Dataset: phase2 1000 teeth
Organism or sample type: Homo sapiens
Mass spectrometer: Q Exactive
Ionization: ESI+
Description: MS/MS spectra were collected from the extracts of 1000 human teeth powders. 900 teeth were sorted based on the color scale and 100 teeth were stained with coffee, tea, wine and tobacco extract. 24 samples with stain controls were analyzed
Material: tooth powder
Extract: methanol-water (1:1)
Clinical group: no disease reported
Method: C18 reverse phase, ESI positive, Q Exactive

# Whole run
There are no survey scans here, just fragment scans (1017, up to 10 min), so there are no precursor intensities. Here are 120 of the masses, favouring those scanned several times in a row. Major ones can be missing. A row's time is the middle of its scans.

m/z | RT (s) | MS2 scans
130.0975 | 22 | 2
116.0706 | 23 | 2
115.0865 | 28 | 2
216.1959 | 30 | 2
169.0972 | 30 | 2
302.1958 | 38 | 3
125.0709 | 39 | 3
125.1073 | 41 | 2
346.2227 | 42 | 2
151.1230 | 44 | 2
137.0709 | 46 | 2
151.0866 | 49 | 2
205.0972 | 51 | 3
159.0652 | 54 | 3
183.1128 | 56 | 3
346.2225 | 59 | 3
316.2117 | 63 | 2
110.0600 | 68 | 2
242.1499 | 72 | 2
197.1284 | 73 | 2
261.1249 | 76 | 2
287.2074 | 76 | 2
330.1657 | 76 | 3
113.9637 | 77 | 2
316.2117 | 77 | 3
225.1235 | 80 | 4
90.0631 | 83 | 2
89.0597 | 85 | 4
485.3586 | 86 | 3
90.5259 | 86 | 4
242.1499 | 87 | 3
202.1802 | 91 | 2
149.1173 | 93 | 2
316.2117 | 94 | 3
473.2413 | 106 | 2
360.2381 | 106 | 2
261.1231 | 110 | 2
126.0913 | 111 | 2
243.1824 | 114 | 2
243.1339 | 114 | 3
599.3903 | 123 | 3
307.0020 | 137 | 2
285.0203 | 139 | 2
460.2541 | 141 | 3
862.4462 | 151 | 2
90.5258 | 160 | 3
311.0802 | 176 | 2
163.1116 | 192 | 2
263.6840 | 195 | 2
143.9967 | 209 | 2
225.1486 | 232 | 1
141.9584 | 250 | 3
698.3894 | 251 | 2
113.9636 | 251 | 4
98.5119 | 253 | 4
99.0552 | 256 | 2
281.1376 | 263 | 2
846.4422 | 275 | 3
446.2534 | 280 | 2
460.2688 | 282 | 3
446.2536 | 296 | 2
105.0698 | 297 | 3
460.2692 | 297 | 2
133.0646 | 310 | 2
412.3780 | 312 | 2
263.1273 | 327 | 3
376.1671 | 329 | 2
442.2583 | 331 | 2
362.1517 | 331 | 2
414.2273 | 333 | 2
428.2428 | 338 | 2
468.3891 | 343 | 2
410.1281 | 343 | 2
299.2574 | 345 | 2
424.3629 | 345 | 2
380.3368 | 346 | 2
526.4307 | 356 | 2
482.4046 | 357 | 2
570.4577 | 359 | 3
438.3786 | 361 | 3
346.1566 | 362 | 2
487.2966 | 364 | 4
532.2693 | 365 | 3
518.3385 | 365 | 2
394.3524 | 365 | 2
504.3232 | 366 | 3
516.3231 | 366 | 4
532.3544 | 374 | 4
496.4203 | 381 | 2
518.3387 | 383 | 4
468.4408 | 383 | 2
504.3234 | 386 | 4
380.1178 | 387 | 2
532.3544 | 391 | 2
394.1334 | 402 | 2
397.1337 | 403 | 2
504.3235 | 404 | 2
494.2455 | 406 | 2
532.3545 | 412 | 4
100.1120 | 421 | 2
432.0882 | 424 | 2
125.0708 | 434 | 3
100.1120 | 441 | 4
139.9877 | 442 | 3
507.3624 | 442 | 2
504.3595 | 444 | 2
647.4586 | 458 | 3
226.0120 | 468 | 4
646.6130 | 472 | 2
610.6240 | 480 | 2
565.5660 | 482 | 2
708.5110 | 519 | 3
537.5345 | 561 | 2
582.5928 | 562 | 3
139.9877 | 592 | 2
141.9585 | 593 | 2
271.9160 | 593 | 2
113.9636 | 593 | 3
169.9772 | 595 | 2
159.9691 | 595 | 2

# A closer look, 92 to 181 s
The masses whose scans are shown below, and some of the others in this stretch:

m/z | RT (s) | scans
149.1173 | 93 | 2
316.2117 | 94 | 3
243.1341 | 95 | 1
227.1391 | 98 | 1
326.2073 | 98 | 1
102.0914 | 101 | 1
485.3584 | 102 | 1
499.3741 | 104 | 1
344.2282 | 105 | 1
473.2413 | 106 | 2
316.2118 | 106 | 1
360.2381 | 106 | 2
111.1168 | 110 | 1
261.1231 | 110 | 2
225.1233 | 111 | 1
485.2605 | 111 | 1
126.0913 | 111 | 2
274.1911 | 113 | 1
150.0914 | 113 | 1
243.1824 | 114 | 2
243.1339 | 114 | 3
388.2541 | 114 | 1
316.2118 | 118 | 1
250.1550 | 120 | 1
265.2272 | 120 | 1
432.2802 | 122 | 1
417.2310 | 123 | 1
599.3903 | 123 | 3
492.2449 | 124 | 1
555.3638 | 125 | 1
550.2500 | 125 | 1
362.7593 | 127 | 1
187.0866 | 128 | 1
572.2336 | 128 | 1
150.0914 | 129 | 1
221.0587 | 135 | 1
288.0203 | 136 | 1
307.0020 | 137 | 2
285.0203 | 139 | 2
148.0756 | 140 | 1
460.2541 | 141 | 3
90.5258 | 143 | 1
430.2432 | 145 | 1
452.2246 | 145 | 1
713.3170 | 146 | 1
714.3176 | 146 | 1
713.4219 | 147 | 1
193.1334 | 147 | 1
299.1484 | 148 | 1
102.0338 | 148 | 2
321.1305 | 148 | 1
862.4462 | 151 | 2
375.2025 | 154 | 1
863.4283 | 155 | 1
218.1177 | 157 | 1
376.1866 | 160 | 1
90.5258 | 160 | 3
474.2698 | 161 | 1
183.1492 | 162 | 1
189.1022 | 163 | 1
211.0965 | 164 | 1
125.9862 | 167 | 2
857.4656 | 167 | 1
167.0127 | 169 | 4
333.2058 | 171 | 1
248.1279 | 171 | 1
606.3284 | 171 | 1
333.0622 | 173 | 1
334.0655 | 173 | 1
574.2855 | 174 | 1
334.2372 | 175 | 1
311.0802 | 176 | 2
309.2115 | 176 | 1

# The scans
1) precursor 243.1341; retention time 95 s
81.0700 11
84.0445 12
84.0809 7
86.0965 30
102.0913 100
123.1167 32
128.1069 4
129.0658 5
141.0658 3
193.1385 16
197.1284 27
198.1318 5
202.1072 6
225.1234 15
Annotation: Likely formula C11H18N2O4 ([M+H]+, ion C11H19N2O4+). Confidence 0.90. Class: Carboxylic acids and derivatives.
Ranked candidates for C11H18N2O4 [M+H]+: 0.15 CC(C)CC1NC(=O)C(CCC(=O)O)NC1=O | 0.06 Pyroglutamylleucine, CC(C)CC(NC(=O)C1CCC(=O)N1)C(=O)O | 0.04 3-(5-butan-2-yl-3,6-dioxopiperazin-2-yl)propanoic acid, CCC(C)C1NC(=O)C(CCC(=O)O)NC1=O | 0.03 PyroglutamylIsoleucine, CCC(C)C(NC(=O)C1CCC(=O)N1)C(=O)O | 0.72 none of these
Assigned peaks: 81.0700 C6H9+ | 84.0445 C4H6NO+ | 84.0809 C5H10N+ | 86.0965 C5H12N+ | 102.0913 C5H12NO+ | 123.1167 C9H15+ | 129.0658 C5H9N2O2+ | 197.1284 C10H17N2O2+ | 202.1072 C9H16NO4+ | 225.1234 C11H17N2O3+

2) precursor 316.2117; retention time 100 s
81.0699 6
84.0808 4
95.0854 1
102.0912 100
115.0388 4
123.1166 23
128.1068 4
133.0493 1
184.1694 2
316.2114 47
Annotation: Likely formula C16H29NO5 ([M+H]+, ion C16H30NO5+). Confidence 0.91. Class: Fatty Acyls.
Ranked candidates for C16H29NO5 [M+H]+: 0.11 COC(=O)CCC(=O)OCCN1C(C)(C)CC(O)CC1(C)C | 0.03 CC1(C)CC(OC(=O)CCCC(=O)O)CC(C)(C)N1CCO (in silico) | 0.03 COC(=O)CCC(=O)OC1CC(C)(C)N(CCO)C(C)(C)C1 (in silico) | 0.83 none of these
Assigned peaks: 81.0699 C6H9+ | 84.0808 C5H10N+ | 102.0912 C5H12NO+ | 115.0388 C5H7O3+ | 123.1166 C9H15+ | 316.2114 C16H30NO5+ (precursor)

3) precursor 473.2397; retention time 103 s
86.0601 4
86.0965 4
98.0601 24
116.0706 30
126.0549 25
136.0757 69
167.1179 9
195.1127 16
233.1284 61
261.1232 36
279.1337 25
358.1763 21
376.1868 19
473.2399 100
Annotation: Likely formula C24H32N4O6 ([M+H]+, ion C24H33N4O6+). Confidence 0.99. Class: Polypeptides.
Ranked candidates for C24H32N4O6 [M+H]+: 0.23 O=C(O)C1CCCN1C(=O)C(Cc1ccc(O)cc1)NC(=O)C1CCCN1C(=O)C1CCCN1 (in silico) | 0.77 none of these
Assigned peaks: 86.0601 C4H8NO+ | 86.0965 C5H12N+ | 98.0601 C5H8NO+ | 116.0706 C5H10NO2+ | 126.0549 C6H8NO2+ | 136.0757 C8H10NO+ | 167.1179 C9H15N2O+ | 195.1127 C10H15N2O2+ | 233.1284 C13H17N2O2+ | 261.1232 C14H17N2O3+ | 279.1337 C14H19N2O4+ | 358.1763 C19H24N3O4+ | 376.1868 C19H26N3O5+ | 473.2399 C24H33N4O6+ (precursor)

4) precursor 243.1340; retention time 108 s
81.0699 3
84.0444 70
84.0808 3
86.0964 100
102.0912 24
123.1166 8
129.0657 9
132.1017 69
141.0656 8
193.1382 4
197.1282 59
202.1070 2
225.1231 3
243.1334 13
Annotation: The ion is C11H19N2O4+. Confidence 1.00. Class: Carboxylic acids and derivatives.
Assigned peaks: 84.0444 C4H6NO+ | 86.0964 C5H12N+ | 102.0912 C5H12NO+ | 123.1166 C9H15+ | 129.0657 C5H9N2O2+ | 132.1017 C6H14NO2+ | 141.0656 C6H9N2O2+ | 197.1282 C10H17N2O2+ | 243.1334 C11H19N2O4+ (precursor)

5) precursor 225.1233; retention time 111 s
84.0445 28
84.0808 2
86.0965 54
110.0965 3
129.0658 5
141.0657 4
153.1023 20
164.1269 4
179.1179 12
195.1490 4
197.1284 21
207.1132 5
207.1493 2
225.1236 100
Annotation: The ion is C11H17N2O3+. Confidence 1.00.
Ranked candidates: 0.14 Pyroglutamylleucine, CC(C)CC(NC(=O)C1CCC(=O)N1)C(=O)O as [M+H-H2O]+ | 0.13 CC(C)CC1NC(=O)C(CCC(=O)O)NC1=O as [M+H-H2O]+ | 0.03 CC(C)CC1NC(=O)C2CC(=O)CN2C1=O as [M+H]+ (in silico) | 0.70 none of these
Assigned peaks: 84.0445 C4H6NO+ | 86.0965 C5H12N+ | 110.0965 C7H12N+ | 129.0658 C5H9N2O2+ | 141.0657 C6H9N2O2+ | 153.1023 C8H13N2O+ | 179.1179 C10H15N2O+ | 197.1284 C10H17N2O2+ | 207.1132 C11H15N2O2+ | 225.1236 C11H17N2O3+ (precursor)

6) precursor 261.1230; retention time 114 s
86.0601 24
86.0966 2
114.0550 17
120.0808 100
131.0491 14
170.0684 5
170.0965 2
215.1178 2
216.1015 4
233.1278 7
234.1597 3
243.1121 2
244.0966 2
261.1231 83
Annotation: [M+H]+ of C14H16N2O3. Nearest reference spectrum cyclo(Phe-4-Hyp), O=C1NC(Cc2ccccc2)C(=O)N2CC(O)CC12; the fit is partial, so an isomer is as likely. The spectrum does not separate it from cyclo(-L-Phe-D-6-Hyp) (O=C1C(Cc2ccccc2)NC(=O)C2(O)CCCN12). (Carboxylic acids and derivatives).
Assigned peaks: 114.0550 C5H8NO2+ | 120.0808 C8H10N+ | 131.0491 C9H7O+ | 215.1178 C13H15N2O+ | 233.1278 C13H17N2O2+ | 261.1231 C14H17N2O3+ (precursor)

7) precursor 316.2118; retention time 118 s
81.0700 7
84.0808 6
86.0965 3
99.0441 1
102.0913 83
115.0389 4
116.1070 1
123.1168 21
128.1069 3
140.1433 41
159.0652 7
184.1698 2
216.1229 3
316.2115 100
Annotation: Likely formula C16H29NO5 ([M+H]+, ion C16H30NO5+). Confidence 0.99. Class: Fatty Acyls.
Ranked candidates for C16H29NO5 [M+H]+: 0.50 COC(=O)CCC(=O)OCCN1C(C)(C)CC(O)CC1(C)C | 0.06 C=C(CC(=O)OC)OOCCN1C(C)(C)CC(O)CC1(C)C | 0.44 none of these
Assigned peaks: 81.0700 C6H9+ | 84.0808 C5H10N+ | 102.0913 C5H12NO+ | 115.0389 C5H7O3+ | 123.1168 C9H15+ | 140.1433 C9H18N+ | 159.0652 C7H11O4+ | 316.2115 C16H30NO5+ (precursor)

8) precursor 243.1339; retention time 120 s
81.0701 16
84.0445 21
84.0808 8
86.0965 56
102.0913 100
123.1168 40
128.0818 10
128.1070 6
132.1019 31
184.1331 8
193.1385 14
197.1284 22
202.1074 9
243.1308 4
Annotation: The ion is C11H19N2O4+. Confidence 1.00. Class: Carboxylic acids and derivatives.
Ranked candidates: 0.22 Pyroglutamylleucine, CC(C)CC(NC(=O)C1CCC(=O)N1)C(=O)O as [M+H]+ | 0.11 CC(C)CC1NC(=O)C(CCC(=O)O)NC1=O as [M+H]+ | 0.06 Glu-Leu, CC(C)CC(NC(=O)C(N)CCC(=O)O)C(=O)O as [M+H-H2O]+ | 0.04 PyroglutamylIsoleucine, CCC(C)C(NC(=O)C1CCC(=O)N1)C(=O)O as [M+H]+ | 0.57 none of these
Assigned peaks: 81.0701 C6H9+ | 84.0445 C4H6NO+ | 84.0808 C5H10N+ | 86.0965 C5H12N+ | 102.0913 C5H12NO+ | 123.1168 C9H15+ | 128.1070 C7H14NO+ | 132.1019 C6H14NO2+ | 184.1331 C10H18NO2+ | 197.1284 C10H17N2O2+ | 202.1074 C9H16NO4+

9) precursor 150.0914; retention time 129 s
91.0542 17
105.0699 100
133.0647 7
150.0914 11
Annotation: The ion is C9H12NO+. Confidence 1.00. Class: Benzene and substituted derivatives.
Assigned peaks: 91.0542 C7H7+ | 105.0699 C8H9+ | 133.0647 C9H9O+ | 150.0914 C9H12NO+ (precursor)

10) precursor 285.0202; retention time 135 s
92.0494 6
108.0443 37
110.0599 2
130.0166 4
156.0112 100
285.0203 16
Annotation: Neutral formula C10H9ClN4O2S ([M+H]+); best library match Sulfachloropyridazine, SMILES Nc1ccc(S(=O)(=O)Nc2ccc(Cl)nn2)cc1. Belongs to Benzenoids / Benzene and substituted derivatives.
Assigned peaks: 92.0494 C6H6N+ (*c1ccc(N)cc1) | 108.0443 C6H6NO+ | 110.0599 C6H8NO+ | 130.0166 C4H5ClN3+ (*Nc1ccc(Cl)nn1) | 156.0112 C6H6NO2S+ (*S(=O)(=O)c1ccc(N)cc1) | 285.0203 C10H10ClN4O2S+ (precursor)

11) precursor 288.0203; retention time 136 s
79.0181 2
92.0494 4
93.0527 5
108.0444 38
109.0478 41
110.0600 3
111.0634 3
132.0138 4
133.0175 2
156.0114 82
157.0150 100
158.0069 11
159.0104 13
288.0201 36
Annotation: Tentatively Cc1onc(NS(=O)(=O)c2ccc(N)cc2)c1Cl (C10H10ClN3O3S, [M+H]+). Confidence 0.65.
Ranked candidates for C10H10ClN3O3S [M+H]+: 0.65 Cc1onc(NS(=O)(=O)c2ccc(N)cc2)c1Cl | 0.35 none of these
Assigned peaks: 92.0494 C6H6N+ | 108.0444 C6H6NO+ | 156.0114 C6H6NO2S+ | 159.0104 C6H7O3S+ | 288.0201 C10H11ClN3O3S+ (precursor)

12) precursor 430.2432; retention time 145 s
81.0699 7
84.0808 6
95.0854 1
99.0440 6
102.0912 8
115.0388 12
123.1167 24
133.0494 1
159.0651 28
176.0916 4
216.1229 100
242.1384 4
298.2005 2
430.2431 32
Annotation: [M+H]+ of C21H35NO8, probably COC(=O)CCC(=O)OCCN1C(C)(C)CC(OC(=O)CCC(=O)OC)CC1(C)C. Confidence 0.78. Class: Carboxylic acids and derivatives.
Ranked candidates for C21H35NO8 [M+H]+: 0.78 COC(=O)CCC(=O)OCCN1C(C)(C)CC(OC(=O)CCC(=O)OC)CC1(C)C | 0.22 none of these
Assigned peaks: 81.0699 C6H9+ | 84.0808 C5H10N+ tetrahydropyridinium (piperidine type) | 99.0440 C5H7O2+ | 102.0912 C5H12NO+ | 115.0388 C5H7O3+ (*C(=O)CCC(=O)OC) | 123.1167 C9H15+ | 159.0651 C7H11O4+ (*CCOC(=O)CCC(=O)OC) | 176.0916 C7H14NO4+ | 216.1229 C10H18NO4+ | 242.1384 C12H20NO4+ | 430.2431 C21H36NO8+ (precursor)

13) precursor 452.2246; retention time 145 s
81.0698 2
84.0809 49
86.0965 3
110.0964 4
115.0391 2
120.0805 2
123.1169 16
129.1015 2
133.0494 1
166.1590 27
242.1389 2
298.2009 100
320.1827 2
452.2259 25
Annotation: Elutes with scan 12, and the two masses fit one molecule, C21H35NO8, as [M+H]+ there and [M+Na]+ here. Tentatively COC(=O)CCC(=O)OCCN1C(C)(C)CC(OC(=O)CCC(=O)OC)CC1(C)C (C21H35NO8, [M+Na]+). Confidence 0.52.
Ranked candidates for C21H35NO8 [M+Na]+: 0.52 COC(=O)CCC(=O)OCCN1C(C)(C)CC(OC(=O)CCC(=O)OC)CC1(C)C | 0.48 none of these
Assigned peaks: 84.0809 C5H10N+ | 110.0964 C7H12N+ | 123.1169 C9H15+ | 166.1590 C11H20N+ | 298.2009 C16H28NO4+ | 452.2259 C21H35NNaO8+ (precursor)

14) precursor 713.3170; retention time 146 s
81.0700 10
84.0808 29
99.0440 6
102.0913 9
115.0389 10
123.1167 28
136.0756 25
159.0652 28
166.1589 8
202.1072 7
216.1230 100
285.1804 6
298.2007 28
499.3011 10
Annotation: Likely formula C34H44N6O11 ([M+H]+, ion C34H45N6O11+). A better scan would help confirm this. Confidence 0.78.
Ranked candidates for C34H44N6O11 [M+H]+: 0.11 CC(C)CC(NC(=O)C1CCC(=O)N1)C(=O)NC(CO)C(=O)NC(Cc1ccc(O)cc1)C(=O)NCC(=O)NC(Cc1ccc(O)cc1)C(=O)O (in silico) | 0.89 none of these
Assigned peaks: 81.0700 C6H9+ | 84.0808 C5H10N+ | 99.0440 C5H7O2+ | 102.0913 C5H12NO+ | 115.0389 C5H7O3+ | 123.1167 C9H15+ | 136.0756 C8H10NO+ | 159.0652 C7H11O4+ | 166.1589 C11H20N+ | 202.1072 C9H16NO4+ | 216.1230 C10H18NO4+ | 285.1804 C14H25N2O4+ | 298.2007 C16H28NO4+

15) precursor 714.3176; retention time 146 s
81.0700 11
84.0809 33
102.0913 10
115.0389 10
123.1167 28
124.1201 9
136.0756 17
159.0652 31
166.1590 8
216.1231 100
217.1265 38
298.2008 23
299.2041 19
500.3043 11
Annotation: Best ion formula, uncertain: C34H45N6O11+. The selected precursor is its M+1 isotope peak. Confidence 0.71.

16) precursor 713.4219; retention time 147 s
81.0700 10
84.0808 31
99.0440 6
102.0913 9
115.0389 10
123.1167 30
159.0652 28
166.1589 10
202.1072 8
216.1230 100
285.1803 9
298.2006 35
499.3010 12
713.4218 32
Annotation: Best ion formula, uncertain: C36H61N2O12+. Confidence 0.67.
Assigned peaks: 81.0700 C6H9+ | 84.0808 C5H10N+ | 99.0440 C5H7O2+ | 102.0913 C5H12NO+ | 115.0389 C5H7O3+ | 123.1167 C9H15+ | 159.0652 C7H11O4+ | 166.1589 C11H20N+ | 202.1072 C9H16NO4+ | 216.1230 C10H18NO4+ | 285.1803 C14H25N2O4+ | 298.2006 C16H28NO4+ | 499.3010 C25H43N2O8+ | 713.4218 C36H61N2O12+ (precursor)

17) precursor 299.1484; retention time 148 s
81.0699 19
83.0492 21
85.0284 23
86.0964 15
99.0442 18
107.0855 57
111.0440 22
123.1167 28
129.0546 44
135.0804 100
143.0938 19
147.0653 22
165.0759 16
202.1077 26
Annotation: Losses from the precursor: C6H8O6 to 123.1167. Small ions: 129.0546 C6H9O3+, 123.1167 C9H15+, 111.0440 C6H7O2+, 107.0855 C8H11+, 99.0442 C5H7O2+, 86.0964 C5H12N+, 85.0284 C4H5O2+, 83.0492 C5H7O+, 81.0699 C6H9+.

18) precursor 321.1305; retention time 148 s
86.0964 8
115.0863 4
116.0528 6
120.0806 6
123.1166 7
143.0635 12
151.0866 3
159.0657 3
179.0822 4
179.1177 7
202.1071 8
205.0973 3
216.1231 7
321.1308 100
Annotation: Small ions: 151.0866 C8H11N2O+, 123.1166 C9H15+, 120.0806 C8H10N+, 115.0863 C5H11N2O+, 86.0964 C5H12N+. Possible markers: 120.0806 (phenylalanine immonium), 86.0964 (leucine or isoleucine immonium).

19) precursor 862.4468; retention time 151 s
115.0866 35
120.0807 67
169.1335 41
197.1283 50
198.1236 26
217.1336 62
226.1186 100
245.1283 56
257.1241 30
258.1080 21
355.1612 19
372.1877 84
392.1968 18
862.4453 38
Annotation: Likely formula C43H59N9O10 ([M+H]+, ion C43H60N9O10+). Confidence 0.94.
Ranked candidates for C43H59N9O10 [M+H]+: 0.21 CC(C)C(N)C(=O)N1CCCC1C(=O)NC(Cc1ccccc1)C(=O)NC(Cc1ccccc1)C(=O)N1CCCC1C(=O)NC(CCC(N)=O)C(=O)NC(CCC(N)=O)C(=O)O (in silico) | 0.79 none of these
Assigned peaks: 115.0866 C5H11N2O+ | 120.0807 C8H10N+ | 169.1335 C9H17N2O+ | 197.1283 C10H17N2O2+ | 198.1236 C9H16N3O2+ | 217.1336 C13H17N2O+ | 226.1186 C10H16N3O3+ | 245.1283 C14H17N2O2+ | 258.1080 C10H16N3O5+ | 862.4453 C43H60N9O10+ (precursor)

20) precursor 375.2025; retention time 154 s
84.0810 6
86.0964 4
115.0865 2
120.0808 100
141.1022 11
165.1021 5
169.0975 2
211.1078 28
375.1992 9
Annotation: Best ion formula, uncertain: C19H27N4O4+. Confidence 0.66.
Ranked candidates for C19H26N4O4 [M+H]+: 0.13 CC(C)CC1NC(=O)C(CC(=O)NC(Cc2ccccc2)C(N)=O)NC1=O (in silico) | 0.87 none of these
Assigned peaks: 84.0810 C5H10N+ | 120.0808 C8H10N+ | 141.1022 C7H13N2O+ | 165.1021 C9H13N2O+ | 211.1078 C10H15N2O3+ | 375.1992 C19H27N4O4+ (precursor)

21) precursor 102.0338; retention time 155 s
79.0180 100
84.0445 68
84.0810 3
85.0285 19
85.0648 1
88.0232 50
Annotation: No confident match or formula.

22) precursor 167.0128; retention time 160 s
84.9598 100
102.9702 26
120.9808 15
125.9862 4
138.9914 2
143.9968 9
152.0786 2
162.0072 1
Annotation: Likely inorganic or metal-containing ion. Confidence 0.80.

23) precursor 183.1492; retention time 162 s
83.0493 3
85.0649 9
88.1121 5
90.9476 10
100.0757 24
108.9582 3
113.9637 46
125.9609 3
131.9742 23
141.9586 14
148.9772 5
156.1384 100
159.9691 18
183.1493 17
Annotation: Likely formula C10H18N2O ([M+H]+, ion C10H19N2O+). A better scan would help confirm this. Confidence 0.89.
Assigned peaks: 85.0649 C5H9O+ | 88.1121 C5H14N+ | 100.0757 C5H10NO+ | 156.1384 C9H18NO+ | 183.1493 C10H19N2O+ (precursor)

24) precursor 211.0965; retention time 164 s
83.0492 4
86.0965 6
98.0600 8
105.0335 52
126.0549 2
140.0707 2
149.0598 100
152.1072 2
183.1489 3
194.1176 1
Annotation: [M+H]+ of C11H14O4, probably 2-(2-Hydroxyethoxy)ethyl benzoate, O=C(OCCOCCO)c1ccccc1. Confidence 0.75. Class: Benzene and substituted derivatives.
Ranked candidates for C11H14O4 [M+H]+: 0.75 2-(2-Hydroxyethoxy)ethyl benzoate, O=C(OCCOCCO)c1ccccc1 | 0.25 none of these
Assigned peaks: 83.0492 C5H7O+ | 105.0335 C7H5O+ benzoyl | 149.0598 C9H9O2+ (*CCOC(=O)c1ccccc1)

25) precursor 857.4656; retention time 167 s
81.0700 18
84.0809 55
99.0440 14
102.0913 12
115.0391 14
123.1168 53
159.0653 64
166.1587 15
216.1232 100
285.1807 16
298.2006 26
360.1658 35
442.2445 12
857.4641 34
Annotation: Small ions: 166.1587 C11H20N+, 123.1168 C9H15+, 115.0391 C5H7O3+, 102.0913 C5H12NO+, 84.0809 C5H10N+, 81.0700 C6H9+. Possible markers: 84.0809 (lysine or pipecolate immonium).

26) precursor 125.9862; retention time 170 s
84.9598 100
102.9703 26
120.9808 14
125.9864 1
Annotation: Likely calcium adduct ion: CaC3H4NO2+. Confidence 0.65.

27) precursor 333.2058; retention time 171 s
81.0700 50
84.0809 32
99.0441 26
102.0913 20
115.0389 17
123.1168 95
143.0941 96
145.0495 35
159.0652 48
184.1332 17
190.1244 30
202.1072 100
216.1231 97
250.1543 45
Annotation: Small ions: 123.1168 C9H15+, 115.0389 C5H7O3+, 102.0913 C5H12NO+, 99.0441 C5H7O2+, 84.0809 C5H10N+, 81.0700 C6H9+. Possible markers: 84.0809 (lysine or pipecolate immonium).

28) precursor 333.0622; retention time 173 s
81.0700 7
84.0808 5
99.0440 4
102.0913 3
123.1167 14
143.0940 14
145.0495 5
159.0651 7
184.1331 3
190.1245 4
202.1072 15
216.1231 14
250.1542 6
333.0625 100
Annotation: The ion is C12H14N4NaO4S+. This ion alone may not settle the call.

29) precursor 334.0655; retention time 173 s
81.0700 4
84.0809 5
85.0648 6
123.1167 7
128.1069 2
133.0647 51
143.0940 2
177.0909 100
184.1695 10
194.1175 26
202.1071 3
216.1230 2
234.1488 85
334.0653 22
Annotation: Small ions: 123.1167 C9H15+, 85.0648 C5H9O+, 84.0809 C5H10N+.

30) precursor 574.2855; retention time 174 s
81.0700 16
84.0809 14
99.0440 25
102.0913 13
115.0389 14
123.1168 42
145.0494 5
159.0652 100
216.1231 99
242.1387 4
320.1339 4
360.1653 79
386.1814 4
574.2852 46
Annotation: Best ion formula, uncertain: C27H44NO12+. Confidence 0.78.
Assigned peaks: 81.0700 C6H9+ | 84.0809 C5H10N+ | 99.0440 C5H7O2+ | 102.0913 C5H12NO+ | 115.0389 C5H7O3+ | 123.1168 C9H15+ | 145.0494 C6H9O4+ | 159.0652 C7H11O4+ | 216.1231 C10H18NO4+ | 242.1387 C12H20NO4+ | 320.1339 C13H22NO8+ | 360.1653 C16H26NO8+ | 574.2852 C27H44NO12+ (precursor)

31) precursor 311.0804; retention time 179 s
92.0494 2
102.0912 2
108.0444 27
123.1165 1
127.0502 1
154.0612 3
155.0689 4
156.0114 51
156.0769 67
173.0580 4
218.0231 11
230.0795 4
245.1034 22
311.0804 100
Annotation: Level 2: Sulfadimethoxine | C12H14N4O4S | [M+H]+ | COc1cc(NS(=O)(=O)c2ccc(N)cc2)nc(OC)n1. Belongs to Benzenoids / Benzene and substituted derivatives.
Assigned peaks: 92.0494 C6H6N+ (*c1ccc(N)cc1) | 108.0444 C6H6NO+ | 127.0502 C5H7N2O2+ | 154.0612 C6H8N3O2+ (*Nc1cc(OC)nc(OC)n1) | 156.0114 C6H6NO2S+ (*S(=O)(=O)c1ccc(N)cc1) | 156.0769 C6H10N3O2+ (*Nc1cc(OC)nc(OC)n1) | 218.0231 C6H8N3O4S+ (*S(=O)(=O)Nc1cc(OC)nc(OC)n1) | 245.1034 C12H13N4O2+ | 311.0804 C12H15N4O4S+ (precursor)

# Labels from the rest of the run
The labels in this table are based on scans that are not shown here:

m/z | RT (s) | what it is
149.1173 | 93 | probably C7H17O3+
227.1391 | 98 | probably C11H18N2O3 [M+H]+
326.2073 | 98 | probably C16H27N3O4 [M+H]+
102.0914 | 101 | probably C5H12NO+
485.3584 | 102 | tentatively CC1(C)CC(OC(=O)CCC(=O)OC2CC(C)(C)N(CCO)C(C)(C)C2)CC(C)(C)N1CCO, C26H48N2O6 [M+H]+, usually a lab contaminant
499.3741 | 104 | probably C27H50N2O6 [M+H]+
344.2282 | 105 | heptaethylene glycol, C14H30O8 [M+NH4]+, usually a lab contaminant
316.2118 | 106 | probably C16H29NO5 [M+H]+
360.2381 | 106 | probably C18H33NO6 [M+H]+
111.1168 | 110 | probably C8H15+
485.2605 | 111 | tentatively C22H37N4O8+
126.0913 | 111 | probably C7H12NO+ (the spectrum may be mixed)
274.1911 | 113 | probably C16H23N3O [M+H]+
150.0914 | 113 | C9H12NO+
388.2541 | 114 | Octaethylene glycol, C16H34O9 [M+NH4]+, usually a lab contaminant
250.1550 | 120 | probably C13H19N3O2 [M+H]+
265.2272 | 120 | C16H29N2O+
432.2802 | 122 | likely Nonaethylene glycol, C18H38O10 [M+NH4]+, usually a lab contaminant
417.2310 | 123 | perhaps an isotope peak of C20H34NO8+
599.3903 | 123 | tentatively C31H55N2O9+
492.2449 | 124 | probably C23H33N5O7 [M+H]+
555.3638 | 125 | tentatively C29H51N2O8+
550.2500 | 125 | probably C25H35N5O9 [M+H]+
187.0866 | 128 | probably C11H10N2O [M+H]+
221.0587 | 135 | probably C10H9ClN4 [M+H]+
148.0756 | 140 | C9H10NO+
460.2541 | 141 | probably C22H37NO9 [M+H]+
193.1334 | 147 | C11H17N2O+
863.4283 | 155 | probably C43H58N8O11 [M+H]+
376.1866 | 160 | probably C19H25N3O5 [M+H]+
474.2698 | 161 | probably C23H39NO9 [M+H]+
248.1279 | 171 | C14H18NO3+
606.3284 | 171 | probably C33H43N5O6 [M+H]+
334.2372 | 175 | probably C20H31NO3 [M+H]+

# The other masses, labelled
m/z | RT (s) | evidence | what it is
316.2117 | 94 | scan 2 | probably C16H29NO5 [M+H]+
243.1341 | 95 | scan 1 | probably C11H18N2O4 [M+H]+
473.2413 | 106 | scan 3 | probably C24H32N4O6 [M+H]+
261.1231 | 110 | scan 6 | tentatively cyclo(Phe-4-Hyp) or an isomer, C14H16N2O3 [M+H]+
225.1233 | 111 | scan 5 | C11H17N2O3+
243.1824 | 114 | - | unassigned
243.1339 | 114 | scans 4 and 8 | C11H19N2O4+
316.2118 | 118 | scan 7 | probably C16H29NO5 [M+H]+
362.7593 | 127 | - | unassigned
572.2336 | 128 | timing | probably [M+Na]+ of the molecule that gives 550.2500 (C25H35N5O9)
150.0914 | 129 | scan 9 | C9H12NO+
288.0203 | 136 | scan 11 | tentatively Cc1onc(NS(=O)(=O)c2ccc(N)cc2)c1Cl, C10H10ClN3O3S [M+H]+, often an added standard
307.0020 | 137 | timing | probably [M+Na]+ of the molecule that gives 285.0203 (putatively Sulfachloropyridazine), often an added standard
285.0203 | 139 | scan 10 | putatively Sulfachloropyridazine, C10H9ClN4O2S [M+H]+, often an added standard
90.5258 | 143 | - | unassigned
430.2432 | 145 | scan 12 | likely COC(=O)CCC(=O)OCCN1C(C)(C)CC(OC(=O)CCC(=O)OC)CC1(C)C, C21H35NO8 [M+H]+, usually a lab contaminant
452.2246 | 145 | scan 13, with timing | probably [M+Na]+ of the molecule that gives 430.2432 (C21H35NO8), usually a lab contaminant
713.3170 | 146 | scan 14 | probably C34H44N6O11 [M+H]+
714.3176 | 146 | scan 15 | perhaps an isotope peak of C34H45N6O11+
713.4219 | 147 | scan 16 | tentatively C36H61N2O12+
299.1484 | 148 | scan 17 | unassigned
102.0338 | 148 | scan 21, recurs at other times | unassigned (perhaps background, or a peak's tail)
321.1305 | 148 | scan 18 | unassigned
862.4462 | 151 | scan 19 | probably C43H59N9O10 [M+H]+
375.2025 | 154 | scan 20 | tentatively C19H27N4O4+
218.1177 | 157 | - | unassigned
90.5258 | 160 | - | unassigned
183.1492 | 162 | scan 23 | probably C10H18N2O [M+H]+
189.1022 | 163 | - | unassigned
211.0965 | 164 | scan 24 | likely 2-(2-Hydroxyethoxy)ethyl benzoate, C11H14O4 [M+H]+, usually a lab contaminant
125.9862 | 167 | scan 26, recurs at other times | probably a calcium adduct ion (perhaps background, or a peak's tail)
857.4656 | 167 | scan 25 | unassigned
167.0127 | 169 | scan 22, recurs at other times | probably an inorganic or metal-containing ion (perhaps background, or a peak's tail)
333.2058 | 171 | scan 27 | unassigned
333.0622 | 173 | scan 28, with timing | probably [M+Na]+ of the molecule that gives 311.0802 (putatively Sulfadimethoxine), often an added standard
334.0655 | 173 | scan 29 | unassigned
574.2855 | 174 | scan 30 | tentatively C27H44NO12+
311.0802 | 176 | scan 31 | putatively Sulfadimethoxine, C12H14N4O4S [M+H]+, often an added standard
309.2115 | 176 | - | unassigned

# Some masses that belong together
- At 125 s, 2 masses probably come from one molecule, C25H35N5O9: 550.2500 [M+H]+ and 572.2336 [M+Na]+.
- At 139 s, 2 masses probably come from one molecule, putatively Sulfachloropyridazine (C10H9ClN4O2S), often an added standard: 285.0203 [M+H]+ and 307.0020 [M+Na]+.
- At 145 s, 2 masses probably come from one molecule, likely COC(=O)CCC(=O)OCCN1C(C)(C)CC(OC(=O)CCC(=O)OC)CC1(C)C (C21H35NO8), usually a lab contaminant: 430.2432 [M+H]+ and 452.2246 [M+Na]+.
- At 176 s, 2 masses probably come from one molecule, putatively Sulfadimethoxine (C12H14N4O4S), often an added standard: 311.0802 [M+H]+ and 333.0622 [M+Na]+.